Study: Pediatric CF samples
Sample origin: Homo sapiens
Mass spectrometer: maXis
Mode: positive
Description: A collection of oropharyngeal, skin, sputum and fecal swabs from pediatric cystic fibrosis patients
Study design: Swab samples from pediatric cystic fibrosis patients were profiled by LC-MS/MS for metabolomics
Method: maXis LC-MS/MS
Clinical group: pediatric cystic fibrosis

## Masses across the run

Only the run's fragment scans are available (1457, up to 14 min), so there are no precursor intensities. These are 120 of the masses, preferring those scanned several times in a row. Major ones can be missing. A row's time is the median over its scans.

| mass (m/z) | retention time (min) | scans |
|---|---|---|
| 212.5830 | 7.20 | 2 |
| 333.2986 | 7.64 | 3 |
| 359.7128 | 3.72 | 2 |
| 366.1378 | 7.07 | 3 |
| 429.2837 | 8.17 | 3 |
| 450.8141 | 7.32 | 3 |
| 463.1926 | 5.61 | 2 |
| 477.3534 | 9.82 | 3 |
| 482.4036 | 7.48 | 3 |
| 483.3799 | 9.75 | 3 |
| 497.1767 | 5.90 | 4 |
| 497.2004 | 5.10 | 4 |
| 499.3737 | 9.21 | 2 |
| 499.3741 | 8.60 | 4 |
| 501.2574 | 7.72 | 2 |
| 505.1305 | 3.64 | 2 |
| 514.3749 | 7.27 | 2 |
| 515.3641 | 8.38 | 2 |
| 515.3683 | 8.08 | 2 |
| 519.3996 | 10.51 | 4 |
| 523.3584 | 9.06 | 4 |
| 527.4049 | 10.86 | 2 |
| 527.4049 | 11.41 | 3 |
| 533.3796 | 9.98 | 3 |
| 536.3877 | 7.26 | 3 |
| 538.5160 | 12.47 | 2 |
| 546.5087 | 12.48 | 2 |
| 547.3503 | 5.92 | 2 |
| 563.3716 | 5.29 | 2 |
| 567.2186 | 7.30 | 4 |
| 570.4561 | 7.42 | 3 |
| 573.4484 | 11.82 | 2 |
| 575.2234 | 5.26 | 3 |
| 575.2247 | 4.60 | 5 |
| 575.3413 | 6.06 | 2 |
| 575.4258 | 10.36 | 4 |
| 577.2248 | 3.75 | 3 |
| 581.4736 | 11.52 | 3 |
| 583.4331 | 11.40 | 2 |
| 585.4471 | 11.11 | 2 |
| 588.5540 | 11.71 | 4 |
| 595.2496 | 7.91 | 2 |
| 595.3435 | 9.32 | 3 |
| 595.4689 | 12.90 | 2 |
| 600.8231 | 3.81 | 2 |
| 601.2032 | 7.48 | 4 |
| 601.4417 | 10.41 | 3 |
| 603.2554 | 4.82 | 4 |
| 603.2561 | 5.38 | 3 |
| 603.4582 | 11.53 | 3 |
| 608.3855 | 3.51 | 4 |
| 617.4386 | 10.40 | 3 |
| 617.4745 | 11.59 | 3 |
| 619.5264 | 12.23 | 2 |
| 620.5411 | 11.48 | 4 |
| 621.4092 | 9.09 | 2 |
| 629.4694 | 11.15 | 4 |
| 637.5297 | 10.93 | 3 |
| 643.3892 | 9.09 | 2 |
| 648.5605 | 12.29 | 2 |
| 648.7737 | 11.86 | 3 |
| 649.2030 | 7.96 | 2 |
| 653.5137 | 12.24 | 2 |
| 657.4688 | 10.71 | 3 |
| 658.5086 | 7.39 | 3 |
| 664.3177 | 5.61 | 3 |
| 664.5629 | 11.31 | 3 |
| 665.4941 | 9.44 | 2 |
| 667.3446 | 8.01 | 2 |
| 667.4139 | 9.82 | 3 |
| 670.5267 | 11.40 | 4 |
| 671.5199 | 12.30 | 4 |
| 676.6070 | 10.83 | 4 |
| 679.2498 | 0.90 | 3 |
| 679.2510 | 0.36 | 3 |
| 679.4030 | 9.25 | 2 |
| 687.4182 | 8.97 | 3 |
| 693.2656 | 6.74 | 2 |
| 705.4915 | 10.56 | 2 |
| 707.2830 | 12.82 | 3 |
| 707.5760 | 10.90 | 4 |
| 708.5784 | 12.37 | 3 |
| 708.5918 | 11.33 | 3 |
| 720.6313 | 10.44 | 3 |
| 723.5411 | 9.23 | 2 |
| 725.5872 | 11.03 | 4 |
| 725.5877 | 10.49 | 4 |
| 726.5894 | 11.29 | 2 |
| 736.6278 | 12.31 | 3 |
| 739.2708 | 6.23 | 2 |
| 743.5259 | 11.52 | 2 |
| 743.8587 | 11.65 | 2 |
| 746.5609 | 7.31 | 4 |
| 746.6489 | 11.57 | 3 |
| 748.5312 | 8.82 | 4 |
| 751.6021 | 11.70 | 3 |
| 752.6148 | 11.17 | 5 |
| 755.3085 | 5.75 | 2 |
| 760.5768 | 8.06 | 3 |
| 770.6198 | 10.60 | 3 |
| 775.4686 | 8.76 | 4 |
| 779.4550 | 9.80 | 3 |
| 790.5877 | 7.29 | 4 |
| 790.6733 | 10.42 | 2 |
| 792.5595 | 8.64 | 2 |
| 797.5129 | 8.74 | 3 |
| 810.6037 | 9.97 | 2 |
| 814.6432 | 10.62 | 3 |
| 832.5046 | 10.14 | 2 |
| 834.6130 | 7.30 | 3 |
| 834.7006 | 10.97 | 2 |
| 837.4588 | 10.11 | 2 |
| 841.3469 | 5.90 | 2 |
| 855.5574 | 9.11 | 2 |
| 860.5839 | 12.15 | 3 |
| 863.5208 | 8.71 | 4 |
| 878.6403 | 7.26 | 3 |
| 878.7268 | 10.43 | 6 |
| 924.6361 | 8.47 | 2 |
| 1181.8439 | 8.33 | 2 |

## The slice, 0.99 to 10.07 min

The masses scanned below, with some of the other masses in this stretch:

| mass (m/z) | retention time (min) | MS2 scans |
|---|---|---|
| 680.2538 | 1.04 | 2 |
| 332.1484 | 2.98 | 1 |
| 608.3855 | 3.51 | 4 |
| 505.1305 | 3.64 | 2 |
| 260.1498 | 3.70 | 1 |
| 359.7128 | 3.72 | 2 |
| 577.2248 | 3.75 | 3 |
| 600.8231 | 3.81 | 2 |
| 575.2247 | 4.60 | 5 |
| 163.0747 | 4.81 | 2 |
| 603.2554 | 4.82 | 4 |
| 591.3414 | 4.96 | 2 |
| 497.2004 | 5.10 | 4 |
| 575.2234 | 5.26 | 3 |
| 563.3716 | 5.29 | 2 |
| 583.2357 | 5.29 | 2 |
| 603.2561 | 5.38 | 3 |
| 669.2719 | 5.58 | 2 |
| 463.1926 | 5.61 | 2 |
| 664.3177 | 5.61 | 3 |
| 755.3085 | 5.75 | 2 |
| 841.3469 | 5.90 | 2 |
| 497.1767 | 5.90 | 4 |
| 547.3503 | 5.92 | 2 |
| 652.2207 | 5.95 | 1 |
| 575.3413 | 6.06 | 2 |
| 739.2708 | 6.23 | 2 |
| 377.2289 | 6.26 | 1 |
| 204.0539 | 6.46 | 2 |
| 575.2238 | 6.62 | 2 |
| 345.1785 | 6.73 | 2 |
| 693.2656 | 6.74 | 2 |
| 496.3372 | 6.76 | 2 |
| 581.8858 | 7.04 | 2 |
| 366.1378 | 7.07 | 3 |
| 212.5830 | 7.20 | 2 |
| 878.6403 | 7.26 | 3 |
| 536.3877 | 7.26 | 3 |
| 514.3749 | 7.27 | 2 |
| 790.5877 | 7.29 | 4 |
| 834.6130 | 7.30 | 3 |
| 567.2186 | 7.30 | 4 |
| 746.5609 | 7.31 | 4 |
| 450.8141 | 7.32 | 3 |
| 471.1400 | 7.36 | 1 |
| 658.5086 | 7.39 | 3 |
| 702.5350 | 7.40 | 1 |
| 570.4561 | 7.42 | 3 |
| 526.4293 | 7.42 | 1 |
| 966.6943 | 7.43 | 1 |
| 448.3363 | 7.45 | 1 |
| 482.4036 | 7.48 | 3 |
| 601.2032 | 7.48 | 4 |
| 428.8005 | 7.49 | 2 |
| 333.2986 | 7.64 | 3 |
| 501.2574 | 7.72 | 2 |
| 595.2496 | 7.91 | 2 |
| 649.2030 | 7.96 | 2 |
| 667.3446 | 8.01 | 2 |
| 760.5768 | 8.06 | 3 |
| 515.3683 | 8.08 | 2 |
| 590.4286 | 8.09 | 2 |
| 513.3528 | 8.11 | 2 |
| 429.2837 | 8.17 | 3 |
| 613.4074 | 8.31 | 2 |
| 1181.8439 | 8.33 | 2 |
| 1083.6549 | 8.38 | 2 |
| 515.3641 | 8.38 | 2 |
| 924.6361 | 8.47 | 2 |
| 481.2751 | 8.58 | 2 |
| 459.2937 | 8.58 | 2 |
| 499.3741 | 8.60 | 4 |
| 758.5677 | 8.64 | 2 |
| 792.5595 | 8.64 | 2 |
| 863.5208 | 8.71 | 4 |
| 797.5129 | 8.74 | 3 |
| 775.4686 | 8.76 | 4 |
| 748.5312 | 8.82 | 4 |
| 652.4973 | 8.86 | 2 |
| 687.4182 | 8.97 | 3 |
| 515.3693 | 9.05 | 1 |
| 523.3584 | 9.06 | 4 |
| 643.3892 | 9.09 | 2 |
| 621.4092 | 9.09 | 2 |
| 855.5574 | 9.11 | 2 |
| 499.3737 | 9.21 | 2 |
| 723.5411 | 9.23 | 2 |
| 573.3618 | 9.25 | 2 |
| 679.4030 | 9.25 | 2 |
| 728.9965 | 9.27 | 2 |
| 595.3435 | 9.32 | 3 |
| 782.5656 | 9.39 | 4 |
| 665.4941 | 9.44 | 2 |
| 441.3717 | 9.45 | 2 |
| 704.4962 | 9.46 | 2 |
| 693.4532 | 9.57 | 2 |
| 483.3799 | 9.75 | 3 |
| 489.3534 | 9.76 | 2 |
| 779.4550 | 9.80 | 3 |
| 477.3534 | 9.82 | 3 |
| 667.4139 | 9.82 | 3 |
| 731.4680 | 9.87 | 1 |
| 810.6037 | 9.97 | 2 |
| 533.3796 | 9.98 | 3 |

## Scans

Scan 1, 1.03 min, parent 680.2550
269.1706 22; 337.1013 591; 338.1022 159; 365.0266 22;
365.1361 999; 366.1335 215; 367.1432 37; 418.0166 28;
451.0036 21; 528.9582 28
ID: Tentative formulas, best first: C36H39N3NaO9+ 0.09.

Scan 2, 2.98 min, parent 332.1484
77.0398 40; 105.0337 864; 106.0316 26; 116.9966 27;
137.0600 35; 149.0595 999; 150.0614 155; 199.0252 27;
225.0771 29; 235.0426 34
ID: Diethylene glycol dibenzoate, O=C(OCCOCCOC(=O)c1ccccc1)c1ccccc1; C18H18O5, [M+NH4]+. No standard was run. (p = 0.95). Likely class: Benzene and substituted derivatives.
Structure candidates for C18H18O5 [M+NH4]+, most likely first: Diethylene glycol dibenzoate, O=C(OCCOCCOC(=O)c1ccccc1)c1ccccc1, p=95%; other, p=5%
Peak formulas, by exact mass: 149.0595 = C9H9O2+; 105.0337 = C7H5O+ benzoyl

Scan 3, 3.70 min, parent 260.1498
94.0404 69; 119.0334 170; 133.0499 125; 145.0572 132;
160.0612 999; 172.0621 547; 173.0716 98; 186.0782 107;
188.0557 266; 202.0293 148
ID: Tentatively 1,N6-Hydroxy-epoxyoctenal-adenine, CCCCCC(O)c1cnc2c3[nH]cnc3ncn12 or a related isomer (C13H17N5O, [M+H]+). (p = 0.57). Likely class: Imidazopyrimidines.
Structure candidates for C13H17N5O [M+H]+, most likely first: 1,N6-Hydroxy-epoxyoctenal-adenine, CCCCCC(O)c1cnc2c3[nH]cnc3ncn12, p=21%; other, p=79%
Peak formulas, by exact mass: 188.0557 = C8H6N5O+ (loss of C5H12); 186.0782 = C11H10N2O+•; 172.0621 = C8H6N5+ (loss of C5H12O); 160.0612 = C7H6N5+; 133.0499 = C6H5N4+; 94.0404 = C4H4N3+

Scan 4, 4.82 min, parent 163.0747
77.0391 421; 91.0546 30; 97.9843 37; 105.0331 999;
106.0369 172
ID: Ion formula C10H11O2+; adduct and structure open. (p = 1.00).
Structure candidates, most likely first: Allyl benzoate, C=CCOC(=O)c1ccccc1 as [M+H]+, p=11%; Benzoylacetone, CC(=O)CC(=O)c1ccccc1 as [M+H]+, p=7%; cyclopropyl benzoate, O=C(OC1CC1)c1ccccc1 as [M+H]+, p=4%; 3-hydroxypropyl benzoate, O=C(OCCCO)c1ccccc1 as [M+H-H2O]+, p=3%; 2-hydroxypropyl benzoate, CC(O)COC(=O)c1ccccc1 as [M+H-H2O]+, p=3%; other, p=72%
Peak formulas, by exact mass: 105.0331 = C7H5O+ (loss of C3H6O); 77.0391 = C6H5+ (loss of C4H6O2)

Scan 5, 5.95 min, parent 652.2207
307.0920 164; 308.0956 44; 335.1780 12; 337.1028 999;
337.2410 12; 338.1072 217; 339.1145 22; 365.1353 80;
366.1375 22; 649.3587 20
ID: Unassigned.

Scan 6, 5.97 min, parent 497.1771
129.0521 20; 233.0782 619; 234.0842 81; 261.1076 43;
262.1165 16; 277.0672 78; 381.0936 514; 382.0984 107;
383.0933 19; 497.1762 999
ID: Likely formula C25H30O9 ([M+Na]+, ion C25H30NaO9+). (p = 0.91). Likely class: Benzene and substituted derivatives.
Peak formulas, by exact mass: 497.1762 = C25H30NaO9+ precursor; 381.0936 = C19H18NaO7+; 277.0672 = C12H14NaO6+; 261.1076 = C13H18NaO4+; 233.0782 = C11H14NaO4+

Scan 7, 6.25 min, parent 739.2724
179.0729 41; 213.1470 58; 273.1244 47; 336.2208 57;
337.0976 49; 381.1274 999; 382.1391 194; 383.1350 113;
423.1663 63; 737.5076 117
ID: Ion formula C40H44NaO12+; adduct and structure open. (p = 0.92).
Peak formulas, by exact mass: 381.1274 = C29H17O+; 273.1244 = C18H18NaO+; 213.1470 = C12H21O3+

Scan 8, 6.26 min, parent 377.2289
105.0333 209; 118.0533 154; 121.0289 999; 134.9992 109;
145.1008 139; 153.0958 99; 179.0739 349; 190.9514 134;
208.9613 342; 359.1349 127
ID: Ion formula probably C20H34NaO5+. (p = 0.85).
Peak formulas, by exact mass: 145.1008 = C11H13+; 121.0289 = C7H5O2+; 105.0333 = C7H5O+

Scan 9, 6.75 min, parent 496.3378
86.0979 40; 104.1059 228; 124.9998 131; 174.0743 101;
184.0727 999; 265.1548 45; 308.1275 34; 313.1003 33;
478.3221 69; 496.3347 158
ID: Level 3: LPC 16:0 | C24H50NO7P | [M+H]+.
Peak formulas, by exact mass: 496.3347 = C24H51NO7P+ precursor; 265.1548 = C12H26O4P+; 184.0727 = C5H15NO4P+; 124.9998 = C2H6O4P+; 104.1059 = C5H14NO+

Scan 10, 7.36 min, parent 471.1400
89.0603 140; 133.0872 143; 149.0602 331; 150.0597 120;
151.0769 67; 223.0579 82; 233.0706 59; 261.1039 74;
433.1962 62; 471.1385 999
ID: Ion formula probably C23H28KO8+. A better scan would help confirm this.

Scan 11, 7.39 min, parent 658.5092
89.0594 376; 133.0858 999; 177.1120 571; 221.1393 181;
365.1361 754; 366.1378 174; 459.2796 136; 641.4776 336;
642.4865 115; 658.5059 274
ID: Likely formula C33H68O11 ([M+NH4]+, ion C33H72NO11+). (p = 0.92).
Structure candidates for C33H68O11 [M+NH4]+, most likely first: C13-Alcohol-10-ethoxylate, CCCCCCCCCCCCCOCCOCCOCCOCCOCCOCCOCCOCCOCCOCCO, p=18%; CC(C)CCCCCCCCCCOCCOCCOCCOCCOCCOCCOCCOCCOCCOCCO, p=7%; other, p=75%
Peak formulas, by exact mass: 658.5059 = C33H72NO11+ precursor; 459.2796 = C20H43O11+; 221.1393 = C13H19NO2+•; 177.1120 = C8H17O4+; 133.0858 = C6H13O3+; 89.0594 = C4H9O2+

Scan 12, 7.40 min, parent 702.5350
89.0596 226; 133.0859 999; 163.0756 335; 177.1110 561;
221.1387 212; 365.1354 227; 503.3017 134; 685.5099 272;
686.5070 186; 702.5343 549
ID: Likely formula C35H72O12 ([M+NH4]+, ion C35H76NO12+). (p = 0.77).
Structure candidates for C35H72O12 [M+NH4]+, most likely first: CCCCCCCCCCCCCOCCOCCOCCOCCOCCOCCOCCOCCOCCOCCOCCO, p=32%; CC(C)CCCCCCCCCCOCCOCCOCCOCCOCCOCCOCCOCCOCCOCCOCCO, p=4%; other, p=64%
Peak formulas, by exact mass: 702.5343 = C35H76NO12+ precursor; 685.5099 = C35H73O12+ (loss of NH3); 221.1387 = C10H21O5+; 177.1110 = C8H17O4+; 163.0756 = C10H11O2+; 133.0859 = C6H13O3+; 89.0596 = C4H9O2+

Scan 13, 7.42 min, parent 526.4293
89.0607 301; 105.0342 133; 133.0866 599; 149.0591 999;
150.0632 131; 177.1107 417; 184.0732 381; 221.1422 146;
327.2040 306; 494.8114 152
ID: Unknown.

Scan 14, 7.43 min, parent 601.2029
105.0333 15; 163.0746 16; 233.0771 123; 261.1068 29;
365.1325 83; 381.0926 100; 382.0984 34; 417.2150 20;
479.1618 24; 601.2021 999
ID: Ion formula probably C32H34NaO10+. Another ion of the same compound would help confirm this. (p = 0.50).
Peak formulas, by exact mass: 601.2021 = C32H34NaO10+ precursor; 381.0926 = C19H18NaO7+; 365.1325 = C29H17+; 233.0771 = C11H14NaO4+; 163.0746 = C10H11O2+; 105.0333 = C7H5O+

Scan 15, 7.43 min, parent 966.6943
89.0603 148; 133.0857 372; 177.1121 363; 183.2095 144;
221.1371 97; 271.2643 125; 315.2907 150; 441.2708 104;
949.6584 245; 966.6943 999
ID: By mass alone: 133.0857 C6H13O3+.

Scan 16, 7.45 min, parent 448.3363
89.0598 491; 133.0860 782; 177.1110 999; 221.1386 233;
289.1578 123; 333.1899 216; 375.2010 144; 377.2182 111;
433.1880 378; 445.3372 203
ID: By mass alone: 133.0860 C6H13O3+, 89.0598 C4H9O2+.

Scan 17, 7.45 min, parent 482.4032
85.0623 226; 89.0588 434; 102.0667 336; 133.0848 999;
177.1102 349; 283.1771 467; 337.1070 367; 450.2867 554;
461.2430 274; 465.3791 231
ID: Ion formula C25H56NO7+; adduct and structure open. A better scan would help confirm this. Much of the strong signal is not assigned to this ion.

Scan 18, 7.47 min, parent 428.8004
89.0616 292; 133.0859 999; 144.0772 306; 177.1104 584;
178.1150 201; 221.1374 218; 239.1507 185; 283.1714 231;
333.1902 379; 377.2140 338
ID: By mass alone: 133.0859 C6H13O3+.

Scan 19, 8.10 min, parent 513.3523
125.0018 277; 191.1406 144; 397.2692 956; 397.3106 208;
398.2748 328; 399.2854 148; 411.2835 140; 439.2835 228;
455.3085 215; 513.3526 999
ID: Not annotated.

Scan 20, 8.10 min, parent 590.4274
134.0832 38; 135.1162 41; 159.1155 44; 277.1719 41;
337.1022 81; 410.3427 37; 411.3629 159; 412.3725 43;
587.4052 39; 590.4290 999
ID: By mass alone: 159.1155 C12H15+, 135.1162 C10H15+.

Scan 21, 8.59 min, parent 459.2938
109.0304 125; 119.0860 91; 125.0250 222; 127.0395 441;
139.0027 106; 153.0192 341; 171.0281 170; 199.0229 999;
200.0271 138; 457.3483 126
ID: Likely formula C24H42O8 ([M+H]+, ion C24H43O8+). (p = 0.93).
Structure candidates for C24H42O8 [M+H]+, most likely first: tetrabutyl butane-1,2,3,4-tetracarboxylate, CCCCOC(=O)CC(C(=O)OCCCC)C(CC(=O)OCCCC)C(=O)OCCCC, p=8%; tetrakis(2-methylpropyl) butane-1,2,3,4-tetracarboxylate, CC(C)COC(=O)CC(C(=O)OCC(C)C)C(CC(=O)OCC(C)C)C(=O)OCC(C)C, p=4%; other, p=88%
Peak formulas, by exact mass: 199.0229 = C8H7O6+; 171.0281 = C7H7O5+; 127.0395 = C6H7O3+; 119.0860 = C9H11+

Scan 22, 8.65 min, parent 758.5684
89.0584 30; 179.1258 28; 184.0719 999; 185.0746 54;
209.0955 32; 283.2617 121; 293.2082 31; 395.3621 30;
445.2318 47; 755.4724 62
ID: PC 34:2, C42H80NO8P, [M+H]+; phosphatidylcholine by its class-specific fragments.
Peak formulas, by exact mass: 445.2318 = C22H38O7P+; 283.2617 = C18H35O2+; 184.0719 = C5H15NO4P+

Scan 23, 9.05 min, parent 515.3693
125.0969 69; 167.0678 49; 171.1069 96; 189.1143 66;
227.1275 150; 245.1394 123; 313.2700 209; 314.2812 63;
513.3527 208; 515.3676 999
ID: Ion formula probably C30H52NaO5+. Another ion of the same compound would help confirm this.

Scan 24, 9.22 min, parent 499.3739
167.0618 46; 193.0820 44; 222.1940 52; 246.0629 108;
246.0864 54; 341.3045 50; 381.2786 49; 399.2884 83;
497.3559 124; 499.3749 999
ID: Ion formula probably C30H52NaO4+. A better scan would help confirm this.

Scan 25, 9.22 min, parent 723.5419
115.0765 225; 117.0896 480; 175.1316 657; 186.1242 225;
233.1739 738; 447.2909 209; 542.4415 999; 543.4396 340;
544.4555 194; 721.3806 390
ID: No confident match or formula.

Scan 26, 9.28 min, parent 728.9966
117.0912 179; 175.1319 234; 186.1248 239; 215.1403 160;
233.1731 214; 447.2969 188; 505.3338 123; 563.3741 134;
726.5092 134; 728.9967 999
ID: By mass alone: 117.0912 C6H13O2+.

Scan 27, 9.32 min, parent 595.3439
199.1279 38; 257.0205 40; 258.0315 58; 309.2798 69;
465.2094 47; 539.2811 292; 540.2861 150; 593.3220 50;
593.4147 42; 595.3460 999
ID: Losses from the precursor: C4H8 to 539.2811.

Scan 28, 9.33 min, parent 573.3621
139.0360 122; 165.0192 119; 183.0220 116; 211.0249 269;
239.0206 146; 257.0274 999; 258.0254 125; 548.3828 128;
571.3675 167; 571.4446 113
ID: Unassigned.

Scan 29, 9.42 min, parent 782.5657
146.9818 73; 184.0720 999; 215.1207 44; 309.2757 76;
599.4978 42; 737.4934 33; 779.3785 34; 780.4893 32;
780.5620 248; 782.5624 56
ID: Likely formula C44H80NO8P ([M+H]+, ion C44H81NO8P+). (p = 0.74). Likely class: Glycerophospholipids.
Peak formulas, by exact mass: 782.5624 = C44H81NO8P+ precursor; 184.0720 = C5H15NO4P+

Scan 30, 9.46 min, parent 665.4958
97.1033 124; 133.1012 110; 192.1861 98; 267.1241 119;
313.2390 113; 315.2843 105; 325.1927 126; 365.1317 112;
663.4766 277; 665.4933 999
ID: By mass alone: 133.1012 C10H13+.

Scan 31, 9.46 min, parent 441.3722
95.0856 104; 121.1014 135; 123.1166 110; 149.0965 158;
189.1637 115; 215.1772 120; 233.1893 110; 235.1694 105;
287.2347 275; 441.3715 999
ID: Likely 11-oxo-alpha-amyrin, CC1CCC2(C)CCC3(C)C(=CC(=O)C4C5(C)CCC(O)C(C)(C)C5CCC43C)C2C1C (C30H48O2, [M+H]+). (p = 0.71). Likely class: Prenol lipids.
Structure candidates for C30H48O2 [M+H]+, most likely first: 11-oxo-alpha-amyrin, CC1CCC2(C)CCC3(C)C(=CC(=O)C4C5(C)CCC(O)C(C)(C)C5CCC43C)C2C1C, p=71%; 11-oxo-beta-amyrin, CC1(C)CCC2(C)CCC3(C)C(=CC(=O)C4C5(C)CCC(O)C(C)(C)C5CCC43C)C2C1, p=16%; other, p=13%
Peak formulas, by exact mass: 441.3715 = C30H49O2+ precursor; 287.2347 = C20H31O+; 235.1694 = C15H23O2+; 233.1893 = C16H25O+; 189.1637 = C14H21+; 149.0965 = C10H13O+; 123.1166 = C9H15+; 121.1014 = C9H13+; 95.0856 = C7H11+

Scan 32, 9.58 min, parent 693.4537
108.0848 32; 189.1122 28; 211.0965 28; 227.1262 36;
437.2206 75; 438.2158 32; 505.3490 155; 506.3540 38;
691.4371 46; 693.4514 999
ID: Ion formula probably C37H66NaO10+. Another ion of the same compound would help confirm this.

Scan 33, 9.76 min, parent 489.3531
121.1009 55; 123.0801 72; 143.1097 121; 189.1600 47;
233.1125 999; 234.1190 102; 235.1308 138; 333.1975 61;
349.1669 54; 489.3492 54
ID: By mass alone: 123.0801 C8H11O+, 121.1009 C9H13+.

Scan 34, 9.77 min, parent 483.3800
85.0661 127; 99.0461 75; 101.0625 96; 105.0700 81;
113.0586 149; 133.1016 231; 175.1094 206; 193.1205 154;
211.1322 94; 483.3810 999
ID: By mass alone: 133.1016 C10H13+, 105.0700 C8H9+.

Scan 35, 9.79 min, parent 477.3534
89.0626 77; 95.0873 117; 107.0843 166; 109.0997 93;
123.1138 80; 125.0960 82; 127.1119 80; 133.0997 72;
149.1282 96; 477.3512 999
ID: By mass alone: 149.1282 C6H17N2O2+, 127.1119 C8H15O+, 125.0960 C8H13O+.

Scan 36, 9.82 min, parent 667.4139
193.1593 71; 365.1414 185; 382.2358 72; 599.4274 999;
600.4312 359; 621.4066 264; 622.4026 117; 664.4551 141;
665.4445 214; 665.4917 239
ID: Ion formula probably C38H60NaO8+. A better scan would help confirm this.

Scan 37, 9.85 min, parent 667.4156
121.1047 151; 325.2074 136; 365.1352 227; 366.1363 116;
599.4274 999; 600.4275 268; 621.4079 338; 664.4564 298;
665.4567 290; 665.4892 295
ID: Ion formula probably C38H60NaO8+. (p = 0.81).
Peak formulas, by exact mass: 621.4079 = C37H58NaO6+ (loss of CH2O2); 365.1352 = C20H22NaO5+

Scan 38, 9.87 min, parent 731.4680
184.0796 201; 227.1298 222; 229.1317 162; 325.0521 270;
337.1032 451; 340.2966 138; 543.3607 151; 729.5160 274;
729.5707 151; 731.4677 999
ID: Not annotated.

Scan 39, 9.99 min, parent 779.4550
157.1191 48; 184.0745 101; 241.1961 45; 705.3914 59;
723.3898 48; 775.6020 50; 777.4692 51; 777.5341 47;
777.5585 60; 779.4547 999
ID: No confident match or formula.

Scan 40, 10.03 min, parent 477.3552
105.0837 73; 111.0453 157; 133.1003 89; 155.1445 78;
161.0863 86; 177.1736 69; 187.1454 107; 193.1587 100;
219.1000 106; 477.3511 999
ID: By mass alone: 133.1003 C10H13+.

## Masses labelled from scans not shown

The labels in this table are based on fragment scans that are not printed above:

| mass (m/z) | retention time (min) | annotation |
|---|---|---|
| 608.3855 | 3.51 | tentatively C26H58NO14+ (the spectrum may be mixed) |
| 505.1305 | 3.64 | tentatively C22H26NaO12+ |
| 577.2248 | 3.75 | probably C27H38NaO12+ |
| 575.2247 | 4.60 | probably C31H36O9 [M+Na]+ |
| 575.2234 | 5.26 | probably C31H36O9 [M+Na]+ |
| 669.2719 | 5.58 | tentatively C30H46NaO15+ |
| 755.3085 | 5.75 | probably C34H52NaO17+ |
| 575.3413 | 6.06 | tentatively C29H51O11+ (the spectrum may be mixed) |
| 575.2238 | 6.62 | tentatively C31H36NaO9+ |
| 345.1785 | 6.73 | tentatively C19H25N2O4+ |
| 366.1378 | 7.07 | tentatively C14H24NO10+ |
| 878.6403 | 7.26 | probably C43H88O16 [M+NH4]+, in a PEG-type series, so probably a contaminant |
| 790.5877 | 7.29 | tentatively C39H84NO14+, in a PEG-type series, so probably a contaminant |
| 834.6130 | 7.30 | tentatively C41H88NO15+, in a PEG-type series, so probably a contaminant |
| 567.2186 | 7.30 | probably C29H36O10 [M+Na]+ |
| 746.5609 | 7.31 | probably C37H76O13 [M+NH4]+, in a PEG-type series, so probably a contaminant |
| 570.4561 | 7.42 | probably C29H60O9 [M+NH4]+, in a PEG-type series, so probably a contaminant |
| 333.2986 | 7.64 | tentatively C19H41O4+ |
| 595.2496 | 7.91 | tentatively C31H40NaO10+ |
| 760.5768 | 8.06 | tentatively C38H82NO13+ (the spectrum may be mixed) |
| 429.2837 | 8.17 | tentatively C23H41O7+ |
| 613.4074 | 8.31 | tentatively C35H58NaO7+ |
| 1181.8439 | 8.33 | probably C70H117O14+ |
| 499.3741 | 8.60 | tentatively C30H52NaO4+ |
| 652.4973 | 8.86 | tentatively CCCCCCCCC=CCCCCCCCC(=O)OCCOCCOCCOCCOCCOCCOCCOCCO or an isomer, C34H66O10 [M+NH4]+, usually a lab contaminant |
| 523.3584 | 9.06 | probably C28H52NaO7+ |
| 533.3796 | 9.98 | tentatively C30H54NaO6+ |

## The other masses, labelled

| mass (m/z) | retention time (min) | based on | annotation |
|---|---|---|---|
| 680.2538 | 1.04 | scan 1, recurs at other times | unassigned (perhaps background, or a peak's tail) |
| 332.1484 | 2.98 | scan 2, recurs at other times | Diethylene glycol dibenzoate, C18H18O5 [M+NH4]+, usually a lab contaminant (perhaps background, or a peak's tail) |
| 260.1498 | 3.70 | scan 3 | tentatively 1,N6-Hydroxy-epoxyoctenal-adenine or an isomer, C13H17N5O [M+H]+ |
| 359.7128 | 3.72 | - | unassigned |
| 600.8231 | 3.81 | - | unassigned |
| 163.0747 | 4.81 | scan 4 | C10H11O2+ |
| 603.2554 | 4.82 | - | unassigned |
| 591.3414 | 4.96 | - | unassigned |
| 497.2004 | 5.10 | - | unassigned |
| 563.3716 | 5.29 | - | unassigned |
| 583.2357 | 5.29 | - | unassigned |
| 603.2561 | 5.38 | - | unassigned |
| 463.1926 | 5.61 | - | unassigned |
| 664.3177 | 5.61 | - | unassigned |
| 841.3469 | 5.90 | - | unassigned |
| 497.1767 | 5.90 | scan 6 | probably C25H30O9 [M+Na]+ |
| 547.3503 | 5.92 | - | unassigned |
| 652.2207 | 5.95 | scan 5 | unassigned |
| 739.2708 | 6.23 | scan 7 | C40H44NaO12+ |
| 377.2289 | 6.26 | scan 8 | tentatively C20H34NaO5+ |
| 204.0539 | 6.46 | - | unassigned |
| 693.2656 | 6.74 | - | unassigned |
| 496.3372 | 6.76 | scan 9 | LPC 16:0, C24H50NO7P [M+H]+ |
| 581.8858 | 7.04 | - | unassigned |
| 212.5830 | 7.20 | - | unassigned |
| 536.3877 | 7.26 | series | likely an ethoxylated polymer, in a series with steps of C2H4O |
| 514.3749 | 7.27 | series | likely an ethoxylated polymer, in a series with steps of C2H4O |
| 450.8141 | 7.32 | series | likely an ethoxylated polymer, in a series with steps of C2H4O |
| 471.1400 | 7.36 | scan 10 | tentatively C23H28KO8+ |
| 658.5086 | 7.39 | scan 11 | probably C33H68O11 [M+NH4]+, in a PEG-type series, so probably a contaminant |
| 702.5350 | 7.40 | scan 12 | probably C35H72O12 [M+NH4]+, in a PEG-type series, so probably a contaminant |
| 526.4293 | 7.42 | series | likely an ethoxylated polymer, in a series with steps of C2H4O |
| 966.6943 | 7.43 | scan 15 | unassigned |
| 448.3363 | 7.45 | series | likely an ethoxylated polymer, in a series with steps of C2H4O |
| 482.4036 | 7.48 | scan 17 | probably C25H56NO7+ (the spectrum may be mixed), in a PEG-type series, so probably a contaminant |
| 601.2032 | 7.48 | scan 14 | tentatively C32H34NaO10+ |
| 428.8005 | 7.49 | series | likely an ethoxylated polymer, in a series with steps of C2H4O |
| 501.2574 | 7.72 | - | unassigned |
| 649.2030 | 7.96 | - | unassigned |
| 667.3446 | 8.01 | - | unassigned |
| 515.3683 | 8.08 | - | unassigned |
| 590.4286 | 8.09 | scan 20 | unassigned |
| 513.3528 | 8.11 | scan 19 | unassigned |
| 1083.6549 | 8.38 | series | likely an ethoxylated polymer, in a series with steps of C2H4O |
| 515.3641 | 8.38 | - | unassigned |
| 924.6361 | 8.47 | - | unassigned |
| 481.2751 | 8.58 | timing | probably [M+Na]+ of the molecule that gives 459.2937 (C24H42O8) |
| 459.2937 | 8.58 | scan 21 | probably C24H42O8 [M+H]+ |
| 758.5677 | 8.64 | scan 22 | PC 34:2, C42H80NO8P [M+H]+ |
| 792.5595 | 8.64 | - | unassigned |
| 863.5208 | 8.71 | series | likely an ethoxylated polymer, in a series with steps of C2H4O |
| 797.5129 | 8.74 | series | likely an ethoxylated polymer, in a series with steps of C2H4O |
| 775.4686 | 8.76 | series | likely an ethoxylated polymer, in a series with steps of C2H4O |
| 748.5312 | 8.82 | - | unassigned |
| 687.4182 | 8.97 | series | likely an ethoxylated polymer, in a series with steps of C2H4O |
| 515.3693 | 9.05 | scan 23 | tentatively C30H52NaO5+ |
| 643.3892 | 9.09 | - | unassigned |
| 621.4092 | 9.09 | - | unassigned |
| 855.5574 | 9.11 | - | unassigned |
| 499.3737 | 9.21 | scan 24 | tentatively C30H52NaO4+ |
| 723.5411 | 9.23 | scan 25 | unassigned |
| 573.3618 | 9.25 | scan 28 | unassigned |
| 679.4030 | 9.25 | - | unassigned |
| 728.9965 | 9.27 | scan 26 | unassigned |
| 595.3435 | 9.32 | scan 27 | unassigned |
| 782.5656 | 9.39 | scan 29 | probably C44H80NO8P [M+H]+ |
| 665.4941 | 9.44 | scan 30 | unassigned |
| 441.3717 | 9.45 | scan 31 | likely 11-oxo-alpha-amyrin, C30H48O2 [M+H]+ |
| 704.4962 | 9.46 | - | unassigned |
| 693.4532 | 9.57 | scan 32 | tentatively C37H66NaO10+ |
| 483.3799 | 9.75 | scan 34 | unassigned |
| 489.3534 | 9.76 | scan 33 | unassigned |
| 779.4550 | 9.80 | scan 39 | unassigned |
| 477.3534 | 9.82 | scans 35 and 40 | unassigned |
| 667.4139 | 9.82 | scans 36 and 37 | tentatively C38H60NaO8+ |
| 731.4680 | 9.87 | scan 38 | unassigned |
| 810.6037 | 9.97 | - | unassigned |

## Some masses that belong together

- At 8.58 min, 2 masses probably come from one molecule, C24H42O8: 459.2937 [M+H]+ and 481.2751 [M+Na]+.